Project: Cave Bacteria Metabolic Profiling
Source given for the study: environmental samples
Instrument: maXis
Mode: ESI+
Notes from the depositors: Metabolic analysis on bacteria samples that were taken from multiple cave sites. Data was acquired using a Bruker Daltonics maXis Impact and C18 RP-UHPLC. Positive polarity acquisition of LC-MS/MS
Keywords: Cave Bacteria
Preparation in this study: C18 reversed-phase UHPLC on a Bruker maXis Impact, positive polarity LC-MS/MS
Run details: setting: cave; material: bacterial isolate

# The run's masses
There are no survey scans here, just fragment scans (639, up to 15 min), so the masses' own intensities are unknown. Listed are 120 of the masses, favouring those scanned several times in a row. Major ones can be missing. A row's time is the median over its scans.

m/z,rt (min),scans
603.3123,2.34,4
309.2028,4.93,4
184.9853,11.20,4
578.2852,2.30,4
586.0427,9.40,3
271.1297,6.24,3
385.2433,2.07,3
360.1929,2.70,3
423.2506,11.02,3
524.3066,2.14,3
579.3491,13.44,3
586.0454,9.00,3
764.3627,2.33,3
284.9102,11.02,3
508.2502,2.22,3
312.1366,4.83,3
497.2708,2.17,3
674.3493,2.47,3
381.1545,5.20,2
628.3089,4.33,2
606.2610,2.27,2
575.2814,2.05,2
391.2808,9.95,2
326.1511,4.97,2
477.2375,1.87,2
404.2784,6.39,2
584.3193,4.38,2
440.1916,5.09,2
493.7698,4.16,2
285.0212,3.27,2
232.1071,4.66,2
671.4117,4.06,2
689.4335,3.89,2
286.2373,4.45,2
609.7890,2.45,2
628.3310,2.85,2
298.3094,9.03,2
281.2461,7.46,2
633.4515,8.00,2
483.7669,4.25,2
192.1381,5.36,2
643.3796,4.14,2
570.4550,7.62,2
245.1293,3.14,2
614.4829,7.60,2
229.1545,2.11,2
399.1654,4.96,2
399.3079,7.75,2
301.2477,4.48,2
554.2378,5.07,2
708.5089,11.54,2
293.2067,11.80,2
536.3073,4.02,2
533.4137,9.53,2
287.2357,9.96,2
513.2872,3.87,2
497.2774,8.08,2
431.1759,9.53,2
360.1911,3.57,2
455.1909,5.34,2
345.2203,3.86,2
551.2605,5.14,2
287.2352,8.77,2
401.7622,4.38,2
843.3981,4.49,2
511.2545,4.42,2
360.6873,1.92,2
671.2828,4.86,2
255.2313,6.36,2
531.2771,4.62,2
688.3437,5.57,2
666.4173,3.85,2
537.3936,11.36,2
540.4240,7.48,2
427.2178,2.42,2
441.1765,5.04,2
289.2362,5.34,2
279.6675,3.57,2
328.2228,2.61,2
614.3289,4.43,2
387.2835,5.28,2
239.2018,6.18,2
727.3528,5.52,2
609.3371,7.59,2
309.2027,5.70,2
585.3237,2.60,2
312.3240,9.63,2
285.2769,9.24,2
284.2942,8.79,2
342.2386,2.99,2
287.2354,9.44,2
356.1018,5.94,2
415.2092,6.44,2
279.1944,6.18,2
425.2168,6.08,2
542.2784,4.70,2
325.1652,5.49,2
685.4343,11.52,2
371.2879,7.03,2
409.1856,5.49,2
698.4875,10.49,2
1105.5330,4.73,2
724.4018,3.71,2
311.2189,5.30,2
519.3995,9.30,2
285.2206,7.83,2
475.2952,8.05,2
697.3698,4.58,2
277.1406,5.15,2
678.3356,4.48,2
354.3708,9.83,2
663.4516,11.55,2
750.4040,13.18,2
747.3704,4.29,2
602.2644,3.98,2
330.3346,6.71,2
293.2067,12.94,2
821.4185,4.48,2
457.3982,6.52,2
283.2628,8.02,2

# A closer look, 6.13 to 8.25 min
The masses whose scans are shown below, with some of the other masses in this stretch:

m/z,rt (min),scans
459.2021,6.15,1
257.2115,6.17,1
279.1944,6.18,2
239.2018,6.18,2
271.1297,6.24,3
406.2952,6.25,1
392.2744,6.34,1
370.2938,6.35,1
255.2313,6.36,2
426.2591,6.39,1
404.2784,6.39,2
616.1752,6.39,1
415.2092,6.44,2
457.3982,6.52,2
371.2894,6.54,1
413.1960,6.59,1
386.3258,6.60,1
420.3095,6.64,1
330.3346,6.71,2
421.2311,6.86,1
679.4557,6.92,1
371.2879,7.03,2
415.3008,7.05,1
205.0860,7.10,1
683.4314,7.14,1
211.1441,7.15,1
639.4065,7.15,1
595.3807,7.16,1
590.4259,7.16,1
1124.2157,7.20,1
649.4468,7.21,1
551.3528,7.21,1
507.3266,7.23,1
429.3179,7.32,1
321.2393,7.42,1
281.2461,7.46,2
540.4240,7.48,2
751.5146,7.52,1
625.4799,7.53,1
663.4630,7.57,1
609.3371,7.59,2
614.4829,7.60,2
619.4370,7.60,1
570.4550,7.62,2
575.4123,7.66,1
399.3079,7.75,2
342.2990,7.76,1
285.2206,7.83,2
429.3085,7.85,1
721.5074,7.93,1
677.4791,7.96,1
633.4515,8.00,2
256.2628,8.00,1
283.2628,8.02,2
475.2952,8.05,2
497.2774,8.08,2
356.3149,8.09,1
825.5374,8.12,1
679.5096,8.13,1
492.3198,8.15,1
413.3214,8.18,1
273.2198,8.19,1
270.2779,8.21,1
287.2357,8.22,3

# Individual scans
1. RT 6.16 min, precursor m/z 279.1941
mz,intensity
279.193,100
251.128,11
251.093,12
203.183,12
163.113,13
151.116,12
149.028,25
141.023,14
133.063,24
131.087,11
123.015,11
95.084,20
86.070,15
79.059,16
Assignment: Ion formula C15H28NaO3+; adduct and structure open. Another ion of the same compound would help confirm this.

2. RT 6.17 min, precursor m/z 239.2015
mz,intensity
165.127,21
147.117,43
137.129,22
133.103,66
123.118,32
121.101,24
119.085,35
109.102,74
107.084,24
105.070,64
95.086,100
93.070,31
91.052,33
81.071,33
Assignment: Ion formula C15H27O2+; adduct and structure open. Estimated probability 0.98.
Peaks: 81.071 C6H9+; 93.070 C7H9+; 95.086 C7H11+; 105.070 C8H9+; 107.084 C8H11+; 109.102 C8H13+; 119.085 C9H11+; 121.101 C9H13+; 123.118 C9H15+; 165.127 C11H17O+ (loss of C4H10O)

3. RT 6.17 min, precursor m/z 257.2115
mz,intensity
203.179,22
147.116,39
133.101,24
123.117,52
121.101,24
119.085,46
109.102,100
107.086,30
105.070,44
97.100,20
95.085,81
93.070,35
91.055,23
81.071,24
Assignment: Ion formula C15H29O3+; adduct and structure open. Estimated probability 0.99.
Peaks: 81.071 C6H9+; 91.055 C7H7+; 93.070 C7H9+; 95.085 C7H11+; 97.100 C7H13+; 105.070 C8H9+; 107.086 C8H11+; 109.102 C8H13+; 119.085 C9H11+; 121.101 C9H13+; 123.117 C9H15+; 133.101 C10H13+; 203.179 C15H23+ (loss of 3 H2O)

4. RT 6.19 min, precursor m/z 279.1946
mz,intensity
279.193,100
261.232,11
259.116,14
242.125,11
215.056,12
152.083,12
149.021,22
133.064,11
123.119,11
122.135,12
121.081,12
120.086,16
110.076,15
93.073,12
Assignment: Ion formula C15H28NaO3+; adduct and structure open. Another ion of the same compound would help confirm this. Some main peaks are unassigned, so the spectrum may be mixed.

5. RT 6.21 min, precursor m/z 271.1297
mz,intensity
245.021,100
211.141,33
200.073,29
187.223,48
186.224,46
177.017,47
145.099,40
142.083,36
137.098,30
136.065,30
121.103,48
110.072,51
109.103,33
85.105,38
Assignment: Low-mass fragments fit 137.098 C9H13O+, 121.103 C9H13+.

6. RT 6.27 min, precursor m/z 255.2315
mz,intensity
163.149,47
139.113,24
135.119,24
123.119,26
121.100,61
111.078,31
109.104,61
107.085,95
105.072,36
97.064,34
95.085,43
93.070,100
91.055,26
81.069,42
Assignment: Ion formula C16H31O2+; adduct and structure open. Some main peaks are unassigned, so the spectrum may be mixed.

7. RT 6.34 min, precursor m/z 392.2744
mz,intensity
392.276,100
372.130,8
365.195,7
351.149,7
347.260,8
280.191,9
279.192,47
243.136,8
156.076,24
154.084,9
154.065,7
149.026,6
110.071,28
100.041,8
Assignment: Best ion formula, uncertain: C23H38NO4+. This scan alone may not settle the call.

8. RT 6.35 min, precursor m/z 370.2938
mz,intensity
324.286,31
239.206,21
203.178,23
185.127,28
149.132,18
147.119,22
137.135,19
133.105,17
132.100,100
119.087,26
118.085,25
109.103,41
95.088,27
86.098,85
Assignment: Best ion formula, uncertain: C21H40NO4+. Estimated probability 0.68.
Peaks: 86.098 C5H12N+; 109.103 C8H13+; 118.085 C5H12NO2+; 119.087 C9H11+; 132.100 C6H14NO2+; 149.132 C11H17+; 203.178 C15H23+

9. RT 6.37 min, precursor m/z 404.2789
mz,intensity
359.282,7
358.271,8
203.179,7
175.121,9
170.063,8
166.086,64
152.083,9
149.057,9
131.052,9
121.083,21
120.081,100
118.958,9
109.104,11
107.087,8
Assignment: Likely formula C24H37NO4 ([M+H]+, ion C24H38NO4+). Estimated probability 0.71.
Peaks: 107.087 C8H11+; 120.081 C8H10N+; 166.086 C9H12NO2+; 203.179 C15H23+; 358.271 C23H36NO2+ (loss of CH2O2)

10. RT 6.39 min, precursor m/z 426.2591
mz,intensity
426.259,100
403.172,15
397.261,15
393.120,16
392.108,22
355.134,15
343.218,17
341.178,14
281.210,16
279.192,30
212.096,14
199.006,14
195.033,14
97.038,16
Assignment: Comes out with scan 9, and the two masses fit one molecule, C24H37NO4, as [M+H]+ there and [M+Na]+ here. The ion is then C24H37NNaO4+.

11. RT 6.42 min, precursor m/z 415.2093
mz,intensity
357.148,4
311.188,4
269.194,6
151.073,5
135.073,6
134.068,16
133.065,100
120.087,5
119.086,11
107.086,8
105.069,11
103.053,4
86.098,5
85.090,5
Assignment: Ion formula C24H31O6+; adduct and structure open. This scan alone may not settle the call. Estimated probability 0.91.
Possible structures for C24H30O6 [M+H]+ (probability): Dimethyldibenzylidene sorbitol, Cc1ccc(C2OC3COC(c4ccc(C)c(C)c4)OC3C(C(O)CO)O2)cc1C (0.07); CCc1ccc(C2OC3COC(c4ccc(CC)cc4)OC3C(C(O)CO)O2)cc1 (0.04); not listed (0.89)
Peaks: 103.053 C8H7+; 105.069 C8H9+; 107.086 C8H11+; 119.086 C9H11+; 133.065 C9H9O+; 311.188 C17H27O5+

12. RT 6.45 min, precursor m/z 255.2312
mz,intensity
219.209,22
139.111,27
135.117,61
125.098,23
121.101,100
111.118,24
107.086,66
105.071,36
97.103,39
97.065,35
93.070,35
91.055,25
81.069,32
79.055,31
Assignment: Ion formula C16H31O2+; adduct and structure open. Estimated probability 1.00.
Peaks: 79.055 C6H7+; 81.069 C6H9+; 91.055 C7H7+; 93.070 C7H9+; 97.065 C6H9O+; 97.103 C7H13+; 105.071 C8H9+; 107.086 C8H11+; 111.118 C8H15+; 121.101 C9H13+; 135.117 C10H15+; 139.111 C9H15O+; 219.209 C16H27+ (loss of 2 H2O)

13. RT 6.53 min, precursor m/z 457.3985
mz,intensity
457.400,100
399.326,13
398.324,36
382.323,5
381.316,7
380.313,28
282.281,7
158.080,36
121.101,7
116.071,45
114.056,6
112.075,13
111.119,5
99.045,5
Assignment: Losses from the precursor: C3H9N to 398.324. Low-mass fragments fit 116.071 C5H10NO2+, 114.056 C5H8NO2+. Candidate ion formulas, none certain: C26H53N2O4+, score 0.27.

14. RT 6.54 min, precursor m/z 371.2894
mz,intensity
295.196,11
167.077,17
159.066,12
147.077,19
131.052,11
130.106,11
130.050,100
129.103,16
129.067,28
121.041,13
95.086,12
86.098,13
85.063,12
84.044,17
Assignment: Ion formula C20H39N2O4+; adduct and structure open. Estimated probability 0.99.
Peaks: 84.044 C4H6NO+; 86.098 C5H12N+; 95.086 C7H11+; 121.041 C6H5N2O+; 129.067 C5H9N2O2+; 129.103 C6H13N2O+; 130.050 C5H8NO3+; 147.077 C5H11N2O3+; 159.066 C7H11O4+

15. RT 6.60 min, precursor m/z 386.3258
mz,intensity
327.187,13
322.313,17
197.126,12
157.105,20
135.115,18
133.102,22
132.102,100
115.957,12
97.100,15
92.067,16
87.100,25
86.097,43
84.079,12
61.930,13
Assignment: Best ion formula, uncertain: C22H44NO4+.

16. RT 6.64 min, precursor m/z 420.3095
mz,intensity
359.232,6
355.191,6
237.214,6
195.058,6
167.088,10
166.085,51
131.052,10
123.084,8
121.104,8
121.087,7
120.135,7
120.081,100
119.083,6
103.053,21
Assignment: Likely formula C25H41NO4 ([M+H]+, ion C25H42NO4+). Estimated probability 0.91. Likely class: Carboxylic acids and derivatives.
Possible structures for C25H41NO4 [M+H]+ (probability): CCCCCCCC(O)CCCCCCCC(=O)NC(Cc1ccccc1)C(=O)O (in silico) (0.05); O=C(CCCCCCCCCCCCCCCO)NC(Cc1ccccc1)C(=O)O (in silico) (0.05); CC(O)CCCCCCCCCCCCCC(=O)NC(Cc1ccccc1)C(=O)O (in silico) (0.03); not listed (0.87)
Peaks: 103.053 C8H7+; 120.081 C8H10N+; 166.085 C9H12NO2+

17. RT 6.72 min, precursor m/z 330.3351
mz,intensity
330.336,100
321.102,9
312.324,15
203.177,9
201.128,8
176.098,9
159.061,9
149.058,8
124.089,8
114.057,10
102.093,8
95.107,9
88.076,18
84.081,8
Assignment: Best ion formula, uncertain: C20H44NO2+. This scan alone may not settle the call.

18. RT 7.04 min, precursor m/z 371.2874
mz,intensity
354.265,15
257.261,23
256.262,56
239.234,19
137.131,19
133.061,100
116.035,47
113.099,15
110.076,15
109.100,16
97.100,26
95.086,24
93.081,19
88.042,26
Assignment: Best ion formula, uncertain: C20H39N2O4+. Estimated probability 0.84.
Peaks: 95.086 C7H11+; 97.100 C7H13+; 109.100 C8H13+; 116.035 C4H6NO3+; 133.061 C4H9N2O3+; 137.131 C10H17+; 256.262 C16H34NO+; 257.261 C15H33N2O+; 354.265 C20H36NO4+ (loss of NH3)

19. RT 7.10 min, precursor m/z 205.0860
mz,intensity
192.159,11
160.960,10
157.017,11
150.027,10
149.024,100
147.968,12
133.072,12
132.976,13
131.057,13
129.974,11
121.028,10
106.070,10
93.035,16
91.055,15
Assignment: Ion formula C12H13O3+; adduct and structure open. Estimated probability 0.97.
Peaks: 91.055 C7H7+; 93.035 C6H5O+; 121.028 C7H5O2+ (loss of C5H8O); 149.024 C8H5O3+ (loss of C4H8)

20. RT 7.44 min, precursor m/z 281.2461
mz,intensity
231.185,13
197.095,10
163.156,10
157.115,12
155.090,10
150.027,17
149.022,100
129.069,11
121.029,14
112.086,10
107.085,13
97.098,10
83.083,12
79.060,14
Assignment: Best ion formula, uncertain: C18H33O2+. This scan alone may not settle the call. Some main peaks are unassigned, so the spectrum may be mixed.

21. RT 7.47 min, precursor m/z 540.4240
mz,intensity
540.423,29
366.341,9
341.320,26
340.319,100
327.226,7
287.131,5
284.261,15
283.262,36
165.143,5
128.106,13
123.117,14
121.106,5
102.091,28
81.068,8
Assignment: Likely formula C31H57NO6 ([M+H]+, ion C31H58NO6+). Estimated probability 0.75. Likely class: Fatty Acyls.
Possible structures for C31H57NO6 [M+H]+ (probability): CCCCCCCCCCCCCCCC(=O)OCCN1C(C)(C)CC(OC(=O)CCC(=O)O)CC1(C)C (in silico) (0.23); not listed (0.77)
Peaks: 81.068 C6H9+; 102.091 C5H12NO+; 123.117 C9H15+; 128.106 C7H14NO+; 283.262 C18H35O2+; 284.261 C17H34NO2+; 340.319 C21H42NO2+; 540.423 C31H58NO6+ (precursor)

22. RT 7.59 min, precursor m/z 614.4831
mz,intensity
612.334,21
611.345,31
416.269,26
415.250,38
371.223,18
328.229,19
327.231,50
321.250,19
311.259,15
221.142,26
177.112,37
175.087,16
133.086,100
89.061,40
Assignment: Best ion formula, uncertain: C31H68NO10+. Estimated probability 0.65.
Peaks: 89.061 C4H9O2+; 133.086 C6H13O3+; 177.112 C8H17O4+; 311.259 C19H35O3+; 327.231 C22H31O2+; 328.229 C21H30NO2+; 415.250 C18H39O10+

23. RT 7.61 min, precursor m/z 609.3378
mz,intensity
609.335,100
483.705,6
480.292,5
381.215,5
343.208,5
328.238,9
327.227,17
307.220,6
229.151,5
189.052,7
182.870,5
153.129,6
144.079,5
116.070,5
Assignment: Losses from the precursor: C5H7NO3 to 480.292. Low-mass fragments fit 116.070 C5H10NO2+.

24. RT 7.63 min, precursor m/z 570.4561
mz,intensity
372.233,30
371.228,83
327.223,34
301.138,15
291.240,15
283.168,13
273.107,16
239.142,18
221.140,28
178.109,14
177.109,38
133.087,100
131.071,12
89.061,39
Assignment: Likely formula C29H60O9 ([M+NH4]+, ion C29H64NO9+). Estimated probability 0.82. Likely class: Organooxygen compounds. This scan alone may not settle the call.
Possible structures for C29H60O9 [M+NH4]+ (probability): CCCCCCCCCCCC(C)OCCOCCOCCOCCOCCOCCOCCOCCO (0.22); CCCCCCCCCCCCCOCCOCCOCCOCCOCCOCCOCCOCCO (0.15); not listed (0.63)
Peaks: 89.061 C4H9O2+; 131.071 C6H11O3+; 133.087 C6H13O3+; 178.109 C7H16NO4+; 221.140 C10H21O5+; 239.142 C17H19O+; 371.228 C16H35O9+

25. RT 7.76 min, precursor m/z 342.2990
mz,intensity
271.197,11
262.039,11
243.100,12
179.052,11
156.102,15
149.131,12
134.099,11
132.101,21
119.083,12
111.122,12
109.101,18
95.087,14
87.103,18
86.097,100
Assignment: [M+H]+ of C20H39NO3; a weak lead is Leu-C14:0, CCCCCCCCCCCCCC(=O)NC(CC(C)C)C(=O)O or something close to it. Estimated probability 0.62. Likely class: Carboxylic acids and derivatives.
Possible structures for C20H39NO3 [M+H]+ (probability): Leu-C14:0, CCCCCCCCCCCCCC(=O)NC(CC(C)C)C(=O)O (0.21); not listed (0.79)
Peaks: 86.097 C5H12N+; 95.087 C7H11+; 109.101 C8H13+; 132.101 C6H14NO2+; 149.131 C11H17+; 156.102 C8H14NO2+

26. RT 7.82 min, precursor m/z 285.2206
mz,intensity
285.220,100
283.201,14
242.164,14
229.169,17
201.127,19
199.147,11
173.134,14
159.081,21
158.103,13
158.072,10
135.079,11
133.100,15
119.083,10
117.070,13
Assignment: Best ion formula, uncertain: C20H29O+.

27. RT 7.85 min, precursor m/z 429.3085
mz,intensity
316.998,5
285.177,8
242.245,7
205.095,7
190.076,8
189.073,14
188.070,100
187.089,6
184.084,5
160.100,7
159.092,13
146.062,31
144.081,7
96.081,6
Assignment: Likely formula C26H40N2O3 ([M+H]+, ion C26H41N2O3+). Estimated probability 0.93. Likely class: Carboxylic acids and derivatives.
Possible structures for C26H40N2O3 [M+H]+ (probability): 3-(1H-indol-3-yl)-2-(pentadecanoylamino)propanoic acid, CCCCCCCCCCCCCCC(=O)NC(Cc1c[nH]c2ccccc12)C(=O)O (in silico) (0.19); not listed (0.81)
Peaks: 96.081 C6H10N+; 144.081 C10H10N+; 146.062 C9H8NO+; 159.092 C10H11N2+; 187.089 C11H11N2O+; 188.070 C11H10NO2+; 205.095 C11H13N2O2+

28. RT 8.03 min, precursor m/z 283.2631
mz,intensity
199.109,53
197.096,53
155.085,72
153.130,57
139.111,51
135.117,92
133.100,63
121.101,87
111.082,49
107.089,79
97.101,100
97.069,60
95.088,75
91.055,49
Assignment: Best ion formula, uncertain: C18H35O2+. Some main peaks are unassigned, so the spectrum may be mixed.

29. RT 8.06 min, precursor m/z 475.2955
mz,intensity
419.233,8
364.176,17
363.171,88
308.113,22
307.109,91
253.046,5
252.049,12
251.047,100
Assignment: Tentatively bis(2,4-ditert-butylphenyl) hydrogen phosphate, CC(C)(C)c1ccc(OP(=O)(O)Oc2ccc(C(C)(C)C)cc2C(C)(C)C)c(C(C)(C)C)c1 (C28H43O4P, [M+H]+). Estimated probability 0.57. Likely class: Organic phosphoric acids and derivatives.
Possible structures for C28H43O4P [M+H]+ (probability): bis(2,4-ditert-butylphenyl) hydrogen phosphate, CC(C)(C)c1ccc(OP(=O)(O)Oc2ccc(C(C)(C)C)cc2C(C)(C)C)c(C(C)(C)C)c1 (0.57); not listed (0.43)
Peaks: 307.109 C16H20O4P+; 363.171 C20H28O4P+; 419.233 C24H36O4P+ (loss of C4H8)

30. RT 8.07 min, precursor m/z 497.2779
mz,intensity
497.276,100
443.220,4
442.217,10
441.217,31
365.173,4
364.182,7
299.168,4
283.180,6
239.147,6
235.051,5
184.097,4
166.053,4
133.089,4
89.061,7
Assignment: Elutes with scan 29, and together they fit one molecule, C28H43O4P, as [M+H]+ there and [M+Na]+ here. Tentatively bis(2,4-ditert-butylphenyl) hydrogen phosphate, CC(C)(C)c1ccc(OP(=O)(O)Oc2ccc(C(C)(C)C)cc2C(C)(C)C)c(C(C)(C)C)c1 (C28H43O4P, [M+Na]+). Estimated probability 0.54. Likely class: Organic phosphoric acids and derivatives. Another ion of the same compound would help confirm this.
Peaks: 441.217 C24H35NaO4P+ (loss of C4H8); 497.276 C28H43NaO4P+ (precursor)

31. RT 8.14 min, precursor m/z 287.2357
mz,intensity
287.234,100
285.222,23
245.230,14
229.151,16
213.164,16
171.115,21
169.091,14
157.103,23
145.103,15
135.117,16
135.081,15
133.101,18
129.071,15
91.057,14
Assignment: Best ion formula, uncertain: C20H31O+. Estimated probability 0.89.
Peaks: 129.071 C10H9+; 133.101 C10H13+; 135.081 C9H11O+; 135.117 C10H15+; 145.103 C11H13+; 157.103 C12H13+; 213.164 C16H21+ (loss of C4H10O); 287.234 C20H31O+ (precursor)

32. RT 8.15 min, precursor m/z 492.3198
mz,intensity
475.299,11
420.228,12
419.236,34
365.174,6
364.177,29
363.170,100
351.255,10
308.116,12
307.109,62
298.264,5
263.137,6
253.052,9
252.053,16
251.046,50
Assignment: Tentatively bis(2,4-ditert-butylphenyl) hydrogen phosphate, CC(C)(C)c1ccc(OP(=O)(O)Oc2ccc(C(C)(C)C)cc2C(C)(C)C)c(C(C)(C)C)c1 (C28H43O4P, [M+NH4]+). Estimated probability 0.58. Likely class: Organic phosphoric acids and derivatives.
Possible structures for C28H43O4P [M+NH4]+ (probability): bis(2,4-ditert-butylphenyl) hydrogen phosphate, CC(C)(C)c1ccc(OP(=O)(O)Oc2ccc(C(C)(C)C)cc2C(C)(C)C)c(C(C)(C)C)c1 (0.58); bis(2,6-ditert-butylphenyl) hydrogen phosphate, CC(C)(C)c1cccc(C(C)(C)C)c1OP(=O)(O)Oc1c(C(C)(C)C)cccc1C(C)(C)C (0.04); bis(3,5-ditert-butylphenyl) hydrogen phosphate, CC(C)(C)c1cc(OP(=O)(O)Oc2cc(C(C)(C)C)cc(C(C)(C)C)c2)cc(C(C)(C)C)c1 (0.03); not listed (0.35)
Peaks: 251.046 C12H12O4P+; 307.109 C16H20O4P+; 363.170 C20H28O4P+; 419.236 C24H36O4P+ (loss of C4H11N); 420.228 C23H35NO4P+ (loss of C5H12); 475.299 C28H44O4P+ (loss of NH3)

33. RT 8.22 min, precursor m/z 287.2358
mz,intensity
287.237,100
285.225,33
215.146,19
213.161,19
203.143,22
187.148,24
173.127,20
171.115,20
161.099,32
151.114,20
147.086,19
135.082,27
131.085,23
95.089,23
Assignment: Best ion formula, uncertain: C20H31O+.

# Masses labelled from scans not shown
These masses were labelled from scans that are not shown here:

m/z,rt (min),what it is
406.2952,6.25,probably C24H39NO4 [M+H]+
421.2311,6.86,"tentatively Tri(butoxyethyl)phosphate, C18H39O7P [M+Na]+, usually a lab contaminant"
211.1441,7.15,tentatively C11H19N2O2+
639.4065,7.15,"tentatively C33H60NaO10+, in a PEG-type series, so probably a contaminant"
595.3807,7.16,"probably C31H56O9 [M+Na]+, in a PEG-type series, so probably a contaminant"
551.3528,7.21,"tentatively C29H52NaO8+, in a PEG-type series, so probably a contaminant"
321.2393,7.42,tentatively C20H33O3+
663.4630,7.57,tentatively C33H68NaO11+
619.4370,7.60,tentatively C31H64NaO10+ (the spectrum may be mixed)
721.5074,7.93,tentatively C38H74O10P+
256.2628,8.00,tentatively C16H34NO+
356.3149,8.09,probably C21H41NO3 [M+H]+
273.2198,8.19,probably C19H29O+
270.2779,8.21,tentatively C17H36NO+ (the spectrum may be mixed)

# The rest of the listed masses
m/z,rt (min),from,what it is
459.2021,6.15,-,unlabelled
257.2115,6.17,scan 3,C15H29O3+
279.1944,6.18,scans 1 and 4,probably C15H28NaO3+
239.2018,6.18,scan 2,C15H27O2+
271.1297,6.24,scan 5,unlabelled
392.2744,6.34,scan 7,tentatively C23H38NO4+
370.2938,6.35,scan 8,tentatively C21H40NO4+
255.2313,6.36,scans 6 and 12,probably C16H31O2+ (the spectrum may be mixed)
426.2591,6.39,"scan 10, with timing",probably [M+Na]+ of the molecule that gives 404.2784 (C24H37NO4)
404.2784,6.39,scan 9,probably C24H37NO4 [M+H]+
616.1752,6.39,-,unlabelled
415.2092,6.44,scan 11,probably C24H31O6+
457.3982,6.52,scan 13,unlabelled
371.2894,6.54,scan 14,C20H39N2O4+
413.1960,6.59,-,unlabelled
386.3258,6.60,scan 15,tentatively C22H44NO4+
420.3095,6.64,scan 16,probably C25H41NO4 [M+H]+
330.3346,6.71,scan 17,tentatively C20H44NO2+
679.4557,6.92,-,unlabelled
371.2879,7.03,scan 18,tentatively C20H39N2O4+
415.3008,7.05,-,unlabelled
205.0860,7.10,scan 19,C12H13O3+
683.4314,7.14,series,"likely an ethoxylated polymer, in a series 44.026 Da apart in neutral mass"
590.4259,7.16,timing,"probably [M+NH4]+ of the molecule that gives 595.3807 (C31H56O9), in a PEG-type series, so probably a contaminant"
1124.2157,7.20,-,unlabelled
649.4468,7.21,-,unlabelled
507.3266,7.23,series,"likely an ethoxylated polymer, in a series 44.026 Da apart in neutral mass"
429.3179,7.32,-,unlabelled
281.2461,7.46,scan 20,tentatively C18H33O2+ (the spectrum may be mixed)
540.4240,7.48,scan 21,probably C31H57NO6 [M+H]+
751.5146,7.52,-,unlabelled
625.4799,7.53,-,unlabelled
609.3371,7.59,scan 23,unlabelled
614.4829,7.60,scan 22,tentatively C31H68NO10+
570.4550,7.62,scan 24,probably C29H60O9 [M+NH4]+
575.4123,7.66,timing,probably [M+Na]+ of the molecule that gives 570.4550 (C29H60O9)
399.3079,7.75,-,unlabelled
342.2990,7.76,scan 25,"tentatively Leu-C14:0 or an isomer, C20H39NO3 [M+H]+"
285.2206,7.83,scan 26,tentatively C20H29O+
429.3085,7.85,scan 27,probably C26H40N2O3 [M+H]+
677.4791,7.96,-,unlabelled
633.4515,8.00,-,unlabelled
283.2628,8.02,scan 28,tentatively C18H35O2+ (the spectrum may be mixed)
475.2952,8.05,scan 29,"tentatively bis(2,4-ditert-butylphenyl) hydrogen phosphate, C28H43O4P [M+H]+, usually a lab contaminant"
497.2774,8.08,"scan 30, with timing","probably [M+Na]+ of the molecule that gives 475.2952 (C28H43O4P), usually a lab contaminant"
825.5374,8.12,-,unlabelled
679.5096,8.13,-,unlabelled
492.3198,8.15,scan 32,"tentatively bis(2,4-ditert-butylphenyl) hydrogen phosphate, C28H43O4P [M+NH4]+, usually a lab contaminant"
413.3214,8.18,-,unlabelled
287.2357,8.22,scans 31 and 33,tentatively C20H31O+

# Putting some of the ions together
- At 6.39 min, 2 masses probably come from one molecule, C24H37NO4: 404.2784 [M+H]+ and 426.2591 [M+Na]+.
- At 7.16 min, 2 masses probably come from one molecule, C31H56O9, in a PEG-type series, so probably a contaminant: 595.3807 [M+Na]+ and 590.4259 [M+NH4]+.
- At 7.62 min, 2 masses probably come from one molecule, C29H60O9: 570.4550 [M+NH4]+ and 575.4123 [M+Na]+.
- At 8.05 min, 2 masses probably come from one molecule, tentatively bis(2,4-ditert-butylphenyl) hydrogen phosphate (C28H43O4P), usually a lab contaminant: 475.2952 [M+H]+ and 497.2774 [M+Na]+.